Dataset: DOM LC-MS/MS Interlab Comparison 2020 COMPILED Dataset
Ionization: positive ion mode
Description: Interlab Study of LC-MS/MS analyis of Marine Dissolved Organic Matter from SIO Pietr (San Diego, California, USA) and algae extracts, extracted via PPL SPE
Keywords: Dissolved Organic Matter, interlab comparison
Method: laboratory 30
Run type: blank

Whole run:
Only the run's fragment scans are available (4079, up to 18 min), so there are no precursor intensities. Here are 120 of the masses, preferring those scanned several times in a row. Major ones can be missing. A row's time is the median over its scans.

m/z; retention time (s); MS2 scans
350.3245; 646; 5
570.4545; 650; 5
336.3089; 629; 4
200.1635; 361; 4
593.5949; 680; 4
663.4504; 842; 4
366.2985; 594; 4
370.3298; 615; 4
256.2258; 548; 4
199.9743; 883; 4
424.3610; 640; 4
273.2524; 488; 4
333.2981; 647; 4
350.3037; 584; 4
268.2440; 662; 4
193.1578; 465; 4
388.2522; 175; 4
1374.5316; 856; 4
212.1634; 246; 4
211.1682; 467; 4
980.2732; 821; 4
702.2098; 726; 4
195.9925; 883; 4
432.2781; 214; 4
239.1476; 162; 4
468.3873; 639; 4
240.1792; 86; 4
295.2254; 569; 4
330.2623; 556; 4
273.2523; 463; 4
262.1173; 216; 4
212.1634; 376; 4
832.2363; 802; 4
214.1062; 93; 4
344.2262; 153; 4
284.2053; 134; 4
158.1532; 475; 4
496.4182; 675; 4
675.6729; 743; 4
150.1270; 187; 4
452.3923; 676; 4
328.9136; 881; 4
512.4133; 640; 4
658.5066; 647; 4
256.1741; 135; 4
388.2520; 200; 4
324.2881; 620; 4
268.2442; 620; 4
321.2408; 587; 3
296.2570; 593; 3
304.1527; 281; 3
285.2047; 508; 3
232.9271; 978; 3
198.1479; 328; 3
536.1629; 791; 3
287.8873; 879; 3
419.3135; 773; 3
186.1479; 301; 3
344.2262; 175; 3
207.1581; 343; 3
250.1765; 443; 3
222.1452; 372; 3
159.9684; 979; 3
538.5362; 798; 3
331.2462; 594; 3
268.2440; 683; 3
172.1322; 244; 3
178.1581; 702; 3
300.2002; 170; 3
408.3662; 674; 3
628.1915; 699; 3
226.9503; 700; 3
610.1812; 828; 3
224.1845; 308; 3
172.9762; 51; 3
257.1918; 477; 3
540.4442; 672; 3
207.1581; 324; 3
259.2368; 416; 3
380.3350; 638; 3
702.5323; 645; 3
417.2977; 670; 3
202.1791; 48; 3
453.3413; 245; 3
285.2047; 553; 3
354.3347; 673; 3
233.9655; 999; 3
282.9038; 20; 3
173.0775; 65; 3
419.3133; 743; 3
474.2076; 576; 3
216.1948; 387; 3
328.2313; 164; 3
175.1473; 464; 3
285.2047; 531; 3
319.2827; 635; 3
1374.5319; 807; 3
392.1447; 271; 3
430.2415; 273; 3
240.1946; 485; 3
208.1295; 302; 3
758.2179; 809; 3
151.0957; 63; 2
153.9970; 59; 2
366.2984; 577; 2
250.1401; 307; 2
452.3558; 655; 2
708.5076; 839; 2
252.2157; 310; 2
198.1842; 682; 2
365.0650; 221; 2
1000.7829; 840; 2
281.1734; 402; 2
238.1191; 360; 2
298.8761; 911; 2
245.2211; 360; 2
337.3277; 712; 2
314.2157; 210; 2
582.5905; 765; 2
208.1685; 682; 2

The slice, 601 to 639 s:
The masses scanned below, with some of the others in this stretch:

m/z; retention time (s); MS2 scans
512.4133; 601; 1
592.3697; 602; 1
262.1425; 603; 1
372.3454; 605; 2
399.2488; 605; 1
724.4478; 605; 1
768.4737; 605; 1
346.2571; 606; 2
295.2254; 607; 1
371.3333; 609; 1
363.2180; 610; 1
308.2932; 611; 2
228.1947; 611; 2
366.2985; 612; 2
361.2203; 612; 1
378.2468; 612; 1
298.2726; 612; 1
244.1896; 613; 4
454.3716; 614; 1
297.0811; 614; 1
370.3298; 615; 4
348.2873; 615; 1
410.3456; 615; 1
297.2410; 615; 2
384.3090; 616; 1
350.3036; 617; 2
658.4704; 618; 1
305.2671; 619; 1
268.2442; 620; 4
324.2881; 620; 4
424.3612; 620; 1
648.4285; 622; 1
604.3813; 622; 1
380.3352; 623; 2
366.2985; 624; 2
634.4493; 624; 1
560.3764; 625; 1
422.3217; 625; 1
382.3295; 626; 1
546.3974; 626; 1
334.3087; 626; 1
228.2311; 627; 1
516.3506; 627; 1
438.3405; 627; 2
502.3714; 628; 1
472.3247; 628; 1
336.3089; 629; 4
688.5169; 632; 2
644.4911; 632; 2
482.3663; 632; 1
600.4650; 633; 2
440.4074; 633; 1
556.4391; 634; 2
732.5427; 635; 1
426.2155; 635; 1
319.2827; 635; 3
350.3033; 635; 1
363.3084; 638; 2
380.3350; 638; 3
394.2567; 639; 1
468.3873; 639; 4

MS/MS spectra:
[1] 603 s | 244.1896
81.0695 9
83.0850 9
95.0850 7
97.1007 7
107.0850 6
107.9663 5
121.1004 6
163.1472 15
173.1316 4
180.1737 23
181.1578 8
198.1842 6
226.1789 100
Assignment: Ion C13H26NO3+, likely [M+H]+ of C13H25NO3; structure open. (p = 0.99).
Ranked candidates for C13H25NO3 [M+H]+:
  13-amino-13-oxotridecanoic acid, NC(=O)CCCCCCCCCCCC(=O)O (in silico), p=0.21
  not listed, p=0.79
Peaks:
  226.1789 = C13H24NO2+ (H2O lost)
  198.1842 = C12H24NO+ (CH2O2 lost)
  181.1578 = C12H21O+ (CH5NO2 lost)
  180.1737 = C12H22N+ (CH2O2 + H2O lost)
  173.1316 = C13H17+
  163.1472 = C12H19+
  121.1004 = C9H13+
  107.0850 = C8H11+
  97.1007 = C7H13+
  95.0850 = C7H11+
  83.0850 = C6H11+
  81.0695 = C6H9+

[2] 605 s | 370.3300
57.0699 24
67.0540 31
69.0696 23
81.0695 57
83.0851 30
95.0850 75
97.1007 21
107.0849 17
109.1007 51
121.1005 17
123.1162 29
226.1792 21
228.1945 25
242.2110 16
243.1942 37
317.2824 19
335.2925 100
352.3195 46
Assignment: Ion formula C22H44NO3+; adduct and structure open. (p = 0.97).
Peaks:
  352.3195 = C22H42NO2+ (H2O lost)
  335.2925 = C22H39O2+ (H2O + NH3 lost)
  317.2824 = C22H37O+ (2 H2O + NH3 lost)
  243.1942 = C14H27O3+
  242.2110 = C14H28NO2+
  228.1945 = C13H26NO2+
  226.1792 = C13H24NO2+
  123.1162 = C9H15+
  121.1005 = C9H13+
  109.1007 = C8H13+
  107.0849 = C8H11+
  97.1007 = C7H13+
  95.0850 = C7H11+
  83.0851 = C6H11+
  81.0695 = C6H9+
  69.0696 = C5H9+
  67.0540 = C5H7+
  57.0699 = C4H9+

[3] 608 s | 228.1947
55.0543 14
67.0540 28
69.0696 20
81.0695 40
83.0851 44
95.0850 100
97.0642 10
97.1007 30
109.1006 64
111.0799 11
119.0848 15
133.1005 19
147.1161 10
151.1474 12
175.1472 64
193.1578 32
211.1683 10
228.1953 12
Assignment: Ion formula C13H26NO2+; adduct and structure open. (p = 1.00). Likely class: Fatty Acyls.
Peaks:
  228.1953 = precursor
  211.1683 = C13H23O2+ (NH3 lost)
  193.1578 = C13H21O+ (H2O + NH3 lost)
  175.1472 = C13H19+ (2 H2O + NH3 lost)
  151.1474 = C11H19+ (C2H7NO2 lost)
  147.1161 = C11H15+
  133.1005 = C10H13+
  119.0848 = C9H11+
  111.0799 = C7H11O+
  109.1006 = C8H13+
  97.1007 = C7H13+
  97.0642 = C6H9O+
  95.0850 = C7H11+
  83.0851 = C6H11+
  81.0695 = C6H9+
  69.0696 = C5H9+
  67.0540 = C5H7+
  55.0543 = C4H7+

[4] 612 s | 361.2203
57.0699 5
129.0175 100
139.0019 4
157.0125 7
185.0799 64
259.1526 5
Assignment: Level 2: Tributyl citrate | C18H32O7 | [M+H]+ | O=C(CC(O)(CC(=O)OCCCC)C(=O)OCCCC)OCCCC. Belongs to Organic acids and derivatives / Carboxylic acids and derivatives.
Peaks:
  185.0799 = C9H13O4+
  157.0125 = C6H5O5+
  129.0175 = C5H5O4+
  57.0699 = C4H9+

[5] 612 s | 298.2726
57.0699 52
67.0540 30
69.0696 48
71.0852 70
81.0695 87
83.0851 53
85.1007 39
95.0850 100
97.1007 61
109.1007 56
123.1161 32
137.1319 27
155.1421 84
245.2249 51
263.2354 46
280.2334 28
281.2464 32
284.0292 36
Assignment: Ion formula C18H36NO2+; adduct and structure open. (p = 1.00).
Peaks:
  281.2464 = C18H33O2+ (NH3 lost)
  263.2354 = C18H31O+ (H2O + NH3 lost)
  245.2249 = C18H29+ (2 H2O + NH3 lost)
  155.1421 = C10H19O+
  137.1319 = C10H17+
  123.1161 = C9H15+
  109.1007 = C8H13+
  97.1007 = C7H13+
  95.0850 = C7H11+
  85.1007 = C6H13+
  83.0851 = C6H11+
  81.0695 = C6H9+
  71.0852 = C5H11+
  69.0696 = C5H9+
  67.0540 = C5H7+
  57.0699 = C4H9+

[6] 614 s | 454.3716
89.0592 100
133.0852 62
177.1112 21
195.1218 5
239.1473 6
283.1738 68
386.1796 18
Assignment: Ion C23H52NO7+, likely [M+NH4]+ of C23H48O7; structure open. (p = 0.97).
Ranked candidates for C23H48O7 [M+NH4]+:
  CCCCCCCCCCCOCCOCCOCCOCCOCCOCCO, p=0.13
  CCCCCCCCCC(C)OCCOCCOCCOCCOCCOCCO (in silico), p=0.11
  CCCCCCC(CCCC)OCCOCCOCCOCCOCCOCCO, p=0.03
  CCCCCCCCC(CC)OCCOCCOCCOCCOCCOCCO (in silico), p=0.03
  not listed, p=0.70
Peaks:
  283.1738 = C12H27O7+
  239.1473 = C10H23O6+
  195.1218 = C8H19O5+
  177.1112 = C8H17O4+
  133.0852 = C6H13O3+
  89.0592 = C4H9O2+

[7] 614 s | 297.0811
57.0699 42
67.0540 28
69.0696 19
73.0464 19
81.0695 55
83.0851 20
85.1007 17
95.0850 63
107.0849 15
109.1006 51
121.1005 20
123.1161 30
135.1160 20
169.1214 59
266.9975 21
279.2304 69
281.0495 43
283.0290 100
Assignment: Low-mass fragments fit 95.0850 C7H11+, 85.1007 C6H13+, 83.0851 C6H11+, 81.0695 C6H9+, 69.0696 C5H9+, 67.0540 C5H7+, 57.0699 C4H9+.

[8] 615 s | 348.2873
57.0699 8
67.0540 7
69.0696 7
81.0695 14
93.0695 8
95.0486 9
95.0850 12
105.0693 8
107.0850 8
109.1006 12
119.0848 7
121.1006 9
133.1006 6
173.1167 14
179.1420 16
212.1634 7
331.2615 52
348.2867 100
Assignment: Ion formula C22H38NO2+; adduct and structure open. (p = 0.99).
Peaks:
  348.2867 = precursor
  331.2615 = C22H35O2+ (NH3 lost)
  212.1634 = C12H22NO2+
  179.1420 = C12H19O+
  133.1006 = C10H13+
  121.1006 = C9H13+
  119.0848 = C9H11+
  109.1006 = C8H13+
  107.0850 = C8H11+
  105.0693 = C8H9+
  95.0850 = C7H11+
  95.0486 = C6H7O+
  93.0695 = C7H9+
  81.0695 = C6H9+
  69.0696 = C5H9+
  67.0540 = C5H7+
  57.0699 = C4H9+

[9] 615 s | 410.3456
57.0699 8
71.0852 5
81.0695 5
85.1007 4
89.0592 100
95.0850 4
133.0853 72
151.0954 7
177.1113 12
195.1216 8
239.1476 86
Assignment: Ion C21H48NO6+, likely [M+NH4]+ of C21H44O6; structure open. (p = 0.97). Likely class: Organooxygen compounds.
Ranked candidates for C21H44O6 [M+NH4]+:
  2-[2-[2-[2-(2-undecoxyethoxy)ethoxy]ethoxy]ethoxy]ethanol, CCCCCCCCCCCOCCOCCOCCOCCOCCO, p=0.43
  CCCCCCCCCC(C)OCCOCCOCCOCCOCCO, p=0.19
  CCCCCCCCC(CC)OCCOCCOCCOCCOCCO, p=0.06
  not listed, p=0.32
Peaks:
  239.1476 = C10H23O6+
  195.1216 = C8H19O5+
  151.0954 = C6H15O4+
  95.0850 = C7H11+
  85.1007 = C6H13+
  81.0695 = C6H9+
  71.0852 = C5H11+
  57.0699 = C4H9+

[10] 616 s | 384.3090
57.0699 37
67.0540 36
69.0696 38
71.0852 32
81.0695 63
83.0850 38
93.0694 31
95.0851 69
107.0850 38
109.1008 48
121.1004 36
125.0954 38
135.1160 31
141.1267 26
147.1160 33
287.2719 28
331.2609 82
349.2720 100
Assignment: Ion formula C22H42NO4+; adduct and structure open. (p = 1.00).
Peaks:
  349.2720 = C22H37O3+ (H2O + NH3 lost)
  331.2609 = C22H35O2+ (2 H2O + NH3 lost)
  287.2719 = C21H35+
  147.1160 = C11H15+
  141.1267 = C9H17O+
  135.1160 = C10H15+
  125.0954 = C8H13O+
  121.1004 = C9H13+
  109.1008 = C8H13+
  107.0850 = C8H11+
  95.0851 = C7H11+
  93.0694 = C7H9+
  83.0850 = C6H11+
  81.0695 = C6H9+
  71.0852 = C5H11+
  69.0696 = C5H9+
  67.0540 = C5H7+
  57.0699 = C4H9+

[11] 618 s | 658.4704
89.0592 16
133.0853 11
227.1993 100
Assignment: Likely CCCCCCCCCCCC(=O)OCCOCCOCCOCCOCCOCCOCCOCCOCCOCCO or a close isomer (C32H64O12, [M+NH4]+). (p = 0.75). Likely class: Fatty Acyls.
Peaks:
  227.1993 = C14H27O2+
  133.0853 = C6H13O3+
  89.0592 = C4H9O2+

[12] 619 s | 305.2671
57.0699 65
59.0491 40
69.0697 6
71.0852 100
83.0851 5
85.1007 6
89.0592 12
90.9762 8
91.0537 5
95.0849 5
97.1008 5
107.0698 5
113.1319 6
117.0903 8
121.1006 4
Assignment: Ion C17H37O4+, likely [M+H]+ of C17H36O4; structure open. (p = 0.98).
Ranked candidates for C17H36O4 [M+H]+:
  CCCCC(CC)COCC(C)OCC(C)OCC(C)O, p=0.16
  2-[2-(2-undecoxyethoxy)ethoxy]ethanol, CCCCCCCCCCCOCCOCCOCCO, p=0.15
  2-[2-[2-(2-ethylhexoxy)propoxy]propoxy]propan-1-ol, CCCCC(CC)COC(C)COC(C)COC(C)CO, p=0.07
  1-[1-(1-octoxypropan-2-yloxy)propan-2-yloxy]propan-2-ol, CCCCCCCCOCC(C)OCC(C)OCC(C)O, p=0.05
  not listed, p=0.57
Peaks:
  121.1006 = C9H13+
  117.0903 = C6H13O2+
  113.1319 = C8H17+
  107.0698 = C4H11O3+
  97.1008 = C7H13+
  95.0849 = C7H11+
  91.0537 = C7H7+
  85.1007 = C6H13+
  83.0851 = C6H11+
  71.0852 = C5H11+
  69.0697 = C5H9+
  59.0491 = C3H7O+
  57.0699 = C4H9+

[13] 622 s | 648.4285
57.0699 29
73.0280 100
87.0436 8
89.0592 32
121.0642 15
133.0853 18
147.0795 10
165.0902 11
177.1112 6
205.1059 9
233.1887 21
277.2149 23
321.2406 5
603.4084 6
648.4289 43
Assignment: Ion C33H62NO11+, likely [M+NH4]+ of C33H58O11; structure open. (p = 0.93). Likely class: Benzene and substituted derivatives.
Ranked candidates for C33H58O11 [M+NH4]+:
  CC(C)(C)CC(C)(C)c1ccc(OCCOCCOCCOCCOCCOCCOCCOCCOCCOC=O)cc1 (in silico), p=0.16
  not listed, p=0.84
Peaks:
  648.4289 = precursor
  603.4084 = C32H59O10+ (CH3NO lost)
  321.2406 = C20H33O3+
  277.2149 = C18H29O2+
  233.1887 = C16H25O+
  205.1059 = C9H17O5+
  177.1112 = C8H17O4+
  165.0902 = C10H13O2+
  147.0795 = C10H11O+
  133.0853 = C6H13O3+
  121.0642 = C8H9O+
  89.0592 = C4H9O2+
  87.0436 = C4H7O2+
  73.0280 = C3H5O2+
  57.0699 = C4H9+

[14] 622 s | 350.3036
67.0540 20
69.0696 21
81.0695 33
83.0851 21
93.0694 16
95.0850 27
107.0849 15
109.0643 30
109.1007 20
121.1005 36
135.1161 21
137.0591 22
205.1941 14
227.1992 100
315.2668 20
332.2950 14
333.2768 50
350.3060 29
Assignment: Ion C22H40NO2+, likely [M+NH4]+ of C22H36O2; structure open. (p = 0.79).
Peaks:
  350.3060 = precursor
  333.2768 = C22H37O2+ (NH3 lost)
  315.2668 = C22H35O+ (H2O + NH3 lost)
  227.1992 = C14H27O2+
  205.1941 = C15H25+
  137.0591 = C8H9O2+
  135.1161 = C10H15+
  121.1005 = C9H13+
  109.1007 = C8H13+
  109.0643 = C7H9O+
  107.0849 = C8H11+
  95.0850 = C7H11+
  93.0694 = C7H9+
  83.0851 = C6H11+
  81.0695 = C6H9+
  69.0696 = C5H9+
  67.0540 = C5H7+

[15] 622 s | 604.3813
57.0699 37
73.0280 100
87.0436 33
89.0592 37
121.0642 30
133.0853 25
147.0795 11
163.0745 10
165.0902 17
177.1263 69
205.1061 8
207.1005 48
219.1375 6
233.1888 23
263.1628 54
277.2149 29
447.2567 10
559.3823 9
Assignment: [M+NH4]+ of C34H50O8; best candidate, uncertain: Cc1cc(CCC(=O)OCCOCCOCCOC(=O)CCc2cc(C)c(O)c(C(C)(C)C)c2)cc(C(C)(C)C)c1O. (p = 0.50).
Ranked candidates for C34H50O8 [M+NH4]+:
  Cc1cc(CCC(=O)OCCOCCOCCOC(=O)CCc2cc(C)c(O)c(C(C)(C)C)c2)cc(C(C)(C)C)c1O, p=0.50
  Cc1cc(O)c(C(C)(C)C)cc1CCC(=O)OCCOCCOCCOC(=O)CCc1cc(C(C)(C)C)c(O)cc1C, p=0.08
  CCCCc1cc(CCC(=O)OCCOCCOCCOC(=O)CCc2cc(C)c(O)c(CCCC)c2)cc(C)c1O, p=0.04
  Cc1cc(CCC(=O)OCCOCCOCCOC(=O)CCc2cc(C)c(O)c(CC(C)C)c2)cc(CC(C)C)c1O, p=0.04
  Cc1c(CCC(=O)OCCOCCOCCOC(=O)CCc2ccc(O)c(C(C)(C)C)c2C)ccc(O)c1C(C)(C)C, p=0.03
  not listed, p=0.31
Peaks:
  277.2149 = C18H29O2+
  263.1628 = C16H23O3+
  233.1888 = C16H25O+
  219.1375 = C14H19O2+
  207.1005 = C12H15O3+
  205.1061 = C9H17O5+
  177.1263 = C12H17O+
  165.0902 = C10H13O2+
  163.0745 = C10H11O2+
  147.0795 = C10H11O+
  121.0642 = C8H9O+
  87.0436 = C4H7O2+
  73.0280 = C3H5O2+
  57.0699 = C4H9+

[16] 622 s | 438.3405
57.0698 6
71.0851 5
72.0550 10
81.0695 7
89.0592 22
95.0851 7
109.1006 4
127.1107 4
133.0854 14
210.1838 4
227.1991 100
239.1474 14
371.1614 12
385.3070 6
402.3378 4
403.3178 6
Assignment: Ion C22H48NO7+, likely [M+NH4]+ of C22H44O7; structure open. (p = 0.78).
Ranked candidates for C22H44O7 [M+NH4]+:
  CCCCCCCCCCCC(=O)OCCOCCOCCOCCOCCO, p=0.51
  not listed, p=0.49
Peaks:
  239.1474 = C10H23O6+
  227.1991 = C14H27O2+
  210.1838 = C13H24NO+
  133.0854 = C6H13O3+
  127.1107 = C8H15O+
  109.1006 = C8H13+
  95.0851 = C7H11+
  89.0592 = C4H9O2+
  81.0695 = C6H9+
  71.0851 = C5H11+
  57.0698 = C4H9+

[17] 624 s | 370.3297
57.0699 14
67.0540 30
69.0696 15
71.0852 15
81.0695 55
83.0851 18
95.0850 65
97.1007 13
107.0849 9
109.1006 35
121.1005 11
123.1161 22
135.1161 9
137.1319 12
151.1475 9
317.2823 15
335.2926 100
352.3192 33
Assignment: Ion formula C22H44NO3+; adduct and structure open. (p = 0.97).
Peaks:
  352.3192 = C22H42NO2+ (H2O lost)
  335.2926 = C22H39O2+ (H2O + NH3 lost)
  317.2823 = C22H37O+ (2 H2O + NH3 lost)
  151.1475 = C11H19+
  137.1319 = C10H17+
  135.1161 = C10H15+
  123.1161 = C9H15+
  121.1005 = C9H13+
  109.1006 = C8H13+
  107.0849 = C8H11+
  97.1007 = C7H13+
  95.0850 = C7H11+
  83.0851 = C6H11+
  81.0695 = C6H9+
  71.0852 = C5H11+
  69.0696 = C5H9+
  67.0540 = C5H7+
  57.0699 = C4H9+

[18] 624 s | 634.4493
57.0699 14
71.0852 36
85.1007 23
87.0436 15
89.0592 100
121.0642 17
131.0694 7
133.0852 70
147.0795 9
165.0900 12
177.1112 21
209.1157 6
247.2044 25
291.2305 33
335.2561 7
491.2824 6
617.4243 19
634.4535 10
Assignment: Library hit: Nonoxynol-9; C33H60O10; [M+NH4]+; CCCCCCCCCc1ccc(OCCOCCOCCOCCOCCOCCOCCOCCOCCO)cc1.
Peaks:
  634.4535 = precursor
  617.4243 = C33H61O10+ (NH3 lost)
  491.2824 = C24H43O10+
  335.2561 = C21H35O3+
  291.2305 = C19H31O2+
  247.2044 = C17H27O+
  209.1157 = C12H17O3+
  177.1112 = C8H17O4+
  165.0900 = C10H13O2+
  147.0795 = C10H11O+
  133.0852 = C6H13O3+
  131.0694 = C6H11O3+
  121.0642 = C8H9O+
  89.0592 = C4H9O2+
  87.0436 = C4H7O2+
  85.1007 = C6H13+
  71.0852 = C5H11+
  57.0699 = C4H9+

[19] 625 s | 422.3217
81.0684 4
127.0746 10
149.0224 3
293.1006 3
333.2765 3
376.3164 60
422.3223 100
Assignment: Ion formula probably C23H45NNaO4+. Another ion of the same compound would help confirm this. (p = 0.56).
Peaks:
  422.3223 = precursor
  376.3164 = C22H43NNaO2+ (CH2O2 lost)
  333.2765 = C22H37O2+
  127.0746 = C7H11O2+

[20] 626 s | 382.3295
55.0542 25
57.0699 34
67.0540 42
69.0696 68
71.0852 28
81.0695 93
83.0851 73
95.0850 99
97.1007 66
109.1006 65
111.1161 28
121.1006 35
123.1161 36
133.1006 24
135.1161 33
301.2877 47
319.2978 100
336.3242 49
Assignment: Ion formula C23H44NO3+; adduct and structure open. (p = 0.99).
Peaks:
  336.3242 = C22H42NO+ (CH2O2 lost)
  319.2978 = C22H39O+ (CH5NO2 lost)
  301.2877 = C22H37+
  135.1161 = C10H15+
  133.1006 = C10H13+
  123.1161 = C9H15+
  121.1006 = C9H13+
  111.1161 = C8H15+
  109.1006 = C8H13+
  97.1007 = C7H13+
  95.0850 = C7H11+
  83.0851 = C6H11+
  81.0695 = C6H9+
  71.0852 = C5H11+
  69.0696 = C5H9+
  67.0540 = C5H7+
  57.0699 = C4H9+
  55.0542 = C4H7+

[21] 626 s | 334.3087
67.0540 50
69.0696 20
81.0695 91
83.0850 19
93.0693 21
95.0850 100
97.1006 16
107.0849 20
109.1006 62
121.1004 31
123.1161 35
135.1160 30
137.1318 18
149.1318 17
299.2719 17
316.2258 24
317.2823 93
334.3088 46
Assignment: Ion formula C22H40NO+; adduct and structure open. (p = 1.00). Likely class: Fatty Acyls.
Peaks:
  334.3088 = precursor
  317.2823 = C22H37O+ (NH3 lost)
  299.2719 = C22H35+ (H2O + NH3 lost)
  149.1318 = C11H17+
  137.1318 = C10H17+
  135.1160 = C10H15+
  123.1161 = C9H15+
  121.1004 = C9H13+
  109.1006 = C8H13+
  107.0849 = C8H11+
  97.1006 = C7H13+
  95.0850 = C7H11+
  93.0693 = C7H9+
  83.0850 = C6H11+
  81.0695 = C6H9+
  69.0696 = C5H9+
  67.0540 = C5H7+

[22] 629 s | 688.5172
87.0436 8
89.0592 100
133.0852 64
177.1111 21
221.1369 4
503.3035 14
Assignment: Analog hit: Polidocanol | CCCCCCCCCCCCOCCOCCOCCOCCOCCOCCOCCOCCOCCO | [M+NH4]+ | delta +88.0524 | +C4H8O2. (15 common, 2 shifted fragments) Likely C34H70O12, observed as [M+NH4]+. The scaffold is a hypothesis.
Peaks:
  503.3035 = C22H47O12+
  221.1369 = C10H21O5+
  177.1111 = C8H17O4+
  133.0852 = C6H13O3+
  89.0592 = C4H9O2+
  87.0436 = C4H7O2+

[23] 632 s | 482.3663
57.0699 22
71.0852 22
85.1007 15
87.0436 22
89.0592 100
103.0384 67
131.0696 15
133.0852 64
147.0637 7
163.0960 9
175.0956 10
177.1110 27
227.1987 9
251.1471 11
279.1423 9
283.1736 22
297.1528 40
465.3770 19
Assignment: Ion C24H52NO8+, likely [M+NH4]+ of C24H48O8; structure open. (p = 0.97). Likely class: Carboxylic acids and derivatives.
Peaks:
  297.1528 = C12H25O8+
  283.1736 = C12H27O7+
  251.1471 = C11H23O6+
  227.1987 = C14H27O2+
  177.1110 = C8H17O4+
  175.0956 = C8H15O4+
  163.0960 = C7H15O4+
  147.0637 = C6H11O4+
  133.0852 = C6H13O3+
  131.0696 = C6H11O3+
  103.0384 = C4H7O3+
  89.0592 = C4H9O2+
  87.0436 = C4H7O2+
  85.1007 = C6H13+
  71.0852 = C5H11+
  57.0699 = C4H9+

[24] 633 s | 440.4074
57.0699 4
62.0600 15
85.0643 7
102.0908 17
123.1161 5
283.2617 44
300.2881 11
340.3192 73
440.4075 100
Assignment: Ion C27H54NO3+, likely [M+H]+ of C27H53NO3; structure open. (p = 0.98).
Ranked candidates for C27H53NO3 [M+H]+:
  CCCCCCCCCCCCCCCC(=O)OCCN1C(C)(C)CC(O)CC1(C)C (in silico), p=0.20
  not listed, p=0.80
Peaks:
  440.4075 = precursor
  340.3192 = C21H42NO2+
  300.2881 = C18H38NO2+
  283.2617 = C18H35O2+
  123.1161 = C9H15+
  102.0908 = C5H12NO+
  85.0643 = C5H9O+
  62.0600 = C2H8NO+
  57.0699 = C4H9+

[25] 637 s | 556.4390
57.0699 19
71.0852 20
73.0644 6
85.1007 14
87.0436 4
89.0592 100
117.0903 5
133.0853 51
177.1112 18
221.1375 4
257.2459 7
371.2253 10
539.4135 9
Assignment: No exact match. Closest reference: Polidocanol, CCCCCCCCCCCCOCCOCCOCCOCCOCCOCCOCCOCCOCCO ([M+NH4]+ 600.4681), shifted by -44.0262 (-C2H4O). (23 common, 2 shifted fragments) So [M+NH4]+ of C28H58O9.
Peaks:
  539.4135 = C28H59O9+ (NH3 lost)
  371.2253 = C16H35O9+
  257.2459 = C16H33O2+
  221.1375 = C10H21O5+
  177.1112 = C8H17O4+
  133.0853 = C6H13O3+
  117.0903 = C6H13O2+
  89.0592 = C4H9O2+
  87.0436 = C4H7O2+
  85.1007 = C6H13+
  73.0644 = C4H9O+
  71.0852 = C5H11+
  57.0699 = C4H9+

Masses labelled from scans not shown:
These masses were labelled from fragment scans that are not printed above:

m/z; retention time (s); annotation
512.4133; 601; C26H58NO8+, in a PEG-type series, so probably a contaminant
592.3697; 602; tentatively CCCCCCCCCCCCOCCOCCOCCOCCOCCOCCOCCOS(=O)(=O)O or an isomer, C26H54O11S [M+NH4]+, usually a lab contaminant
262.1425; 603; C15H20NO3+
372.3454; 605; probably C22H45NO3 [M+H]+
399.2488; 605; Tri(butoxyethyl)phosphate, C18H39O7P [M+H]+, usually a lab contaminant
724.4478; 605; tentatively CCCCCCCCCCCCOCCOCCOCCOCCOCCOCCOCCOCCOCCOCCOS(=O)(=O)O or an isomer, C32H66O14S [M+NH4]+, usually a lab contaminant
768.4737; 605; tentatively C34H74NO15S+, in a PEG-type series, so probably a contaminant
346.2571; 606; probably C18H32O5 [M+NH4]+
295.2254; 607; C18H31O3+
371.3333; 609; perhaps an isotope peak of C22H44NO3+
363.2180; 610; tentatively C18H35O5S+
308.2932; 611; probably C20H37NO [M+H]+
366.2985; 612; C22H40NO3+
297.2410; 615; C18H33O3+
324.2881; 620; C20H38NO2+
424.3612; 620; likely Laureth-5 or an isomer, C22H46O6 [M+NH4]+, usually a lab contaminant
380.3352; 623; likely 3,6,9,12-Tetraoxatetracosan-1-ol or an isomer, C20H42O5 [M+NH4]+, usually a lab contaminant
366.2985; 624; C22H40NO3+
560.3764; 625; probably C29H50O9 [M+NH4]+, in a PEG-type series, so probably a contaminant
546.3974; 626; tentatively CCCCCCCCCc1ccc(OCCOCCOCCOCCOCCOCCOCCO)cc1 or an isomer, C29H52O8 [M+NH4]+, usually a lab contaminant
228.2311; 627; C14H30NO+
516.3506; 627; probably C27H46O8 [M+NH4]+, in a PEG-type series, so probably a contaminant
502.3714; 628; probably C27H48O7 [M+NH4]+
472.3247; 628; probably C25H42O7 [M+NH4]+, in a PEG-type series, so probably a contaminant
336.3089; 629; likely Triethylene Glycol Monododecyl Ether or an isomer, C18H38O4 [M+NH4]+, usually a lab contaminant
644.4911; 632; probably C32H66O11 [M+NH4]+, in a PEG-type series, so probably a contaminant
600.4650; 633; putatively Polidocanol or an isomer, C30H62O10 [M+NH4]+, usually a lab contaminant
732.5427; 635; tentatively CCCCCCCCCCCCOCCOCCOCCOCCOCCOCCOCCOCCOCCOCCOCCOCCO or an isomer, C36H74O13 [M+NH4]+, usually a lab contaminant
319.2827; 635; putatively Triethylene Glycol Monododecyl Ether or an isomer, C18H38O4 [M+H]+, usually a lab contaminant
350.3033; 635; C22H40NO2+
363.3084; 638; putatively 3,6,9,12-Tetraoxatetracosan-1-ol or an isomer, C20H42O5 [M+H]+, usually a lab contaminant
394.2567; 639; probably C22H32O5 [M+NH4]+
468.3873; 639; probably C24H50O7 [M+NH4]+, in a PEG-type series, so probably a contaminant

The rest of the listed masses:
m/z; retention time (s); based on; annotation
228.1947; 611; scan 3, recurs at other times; C13H26NO2+ (perhaps background, or a peak's tail)
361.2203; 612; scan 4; putatively Tributyl citrate, C18H32O7 [M+H]+, usually a lab contaminant
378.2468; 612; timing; probably [M+NH4]+ of the molecule that gives 361.2203 (putatively Tributyl citrate), usually a lab contaminant
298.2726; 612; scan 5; C18H36NO2+
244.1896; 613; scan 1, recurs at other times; probably C13H25NO3 [M+H]+ (perhaps background, or a peak's tail)
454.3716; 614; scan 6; probably C23H48O7 [M+NH4]+
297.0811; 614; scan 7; no label
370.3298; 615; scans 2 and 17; C22H44NO3+
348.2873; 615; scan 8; C22H38NO2+
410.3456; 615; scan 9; probably C21H44O6 [M+NH4]+
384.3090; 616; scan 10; C22H42NO4+
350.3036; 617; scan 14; probably C22H36O2 [M+NH4]+
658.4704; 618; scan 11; likely CCCCCCCCCCCC(=O)OCCOCCOCCOCCOCCOCCOCCOCCOCCOCCO or an isomer, C32H64O12 [M+NH4]+, usually a lab contaminant
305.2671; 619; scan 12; probably C17H36O4 [M+H]+
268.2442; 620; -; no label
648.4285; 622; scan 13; probably C33H58O11 [M+NH4]+, in a PEG-type series, so probably a contaminant
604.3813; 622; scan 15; tentatively Cc1cc(CCC(=O)OCCOCCOCCOC(=O)CCc2cc(C)c(O)c(C(C)(C)C)c2)cc(C(C)(C)C)c1O, C34H50O8 [M+NH4]+, usually a lab contaminant
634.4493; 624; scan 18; putatively Nonoxynol-9, C33H60O10 [M+NH4]+, usually a lab contaminant
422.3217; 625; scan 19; tentatively C23H45NNaO4+
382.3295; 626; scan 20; C23H44NO3+
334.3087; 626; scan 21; C22H40NO+
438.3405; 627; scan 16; probably C22H44O7 [M+NH4]+
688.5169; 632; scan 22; probably C34H70O12 [M+NH4]+, in a PEG-type series, so probably a contaminant
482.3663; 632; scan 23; probably C24H48O8 [M+NH4]+
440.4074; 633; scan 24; probably C27H53NO3 [M+H]+
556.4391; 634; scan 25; probably C28H58O9 [M+NH4]+, in a PEG-type series, so probably a contaminant
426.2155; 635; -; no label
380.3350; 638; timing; probably [M+NH4]+ of the molecule that gives 363.3084 (putatively 3,6,9,12-Tetraoxatetracosan-1-ol or an isomer), usually a lab contaminant

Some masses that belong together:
- At 612 s, 2 masses probably come from one molecule, putatively Tributyl citrate (C18H32O7), usually a lab contaminant: 361.2203 [M+H]+ and 378.2468 [M+NH4]+.
- At 638 s, 2 masses probably come from one molecule, putatively 3,6,9,12-Tetraoxatetracosan-1-ol or an isomer (C20H42O5), usually a lab contaminant: 363.3084 [M+H]+ and 380.3350 [M+NH4]+.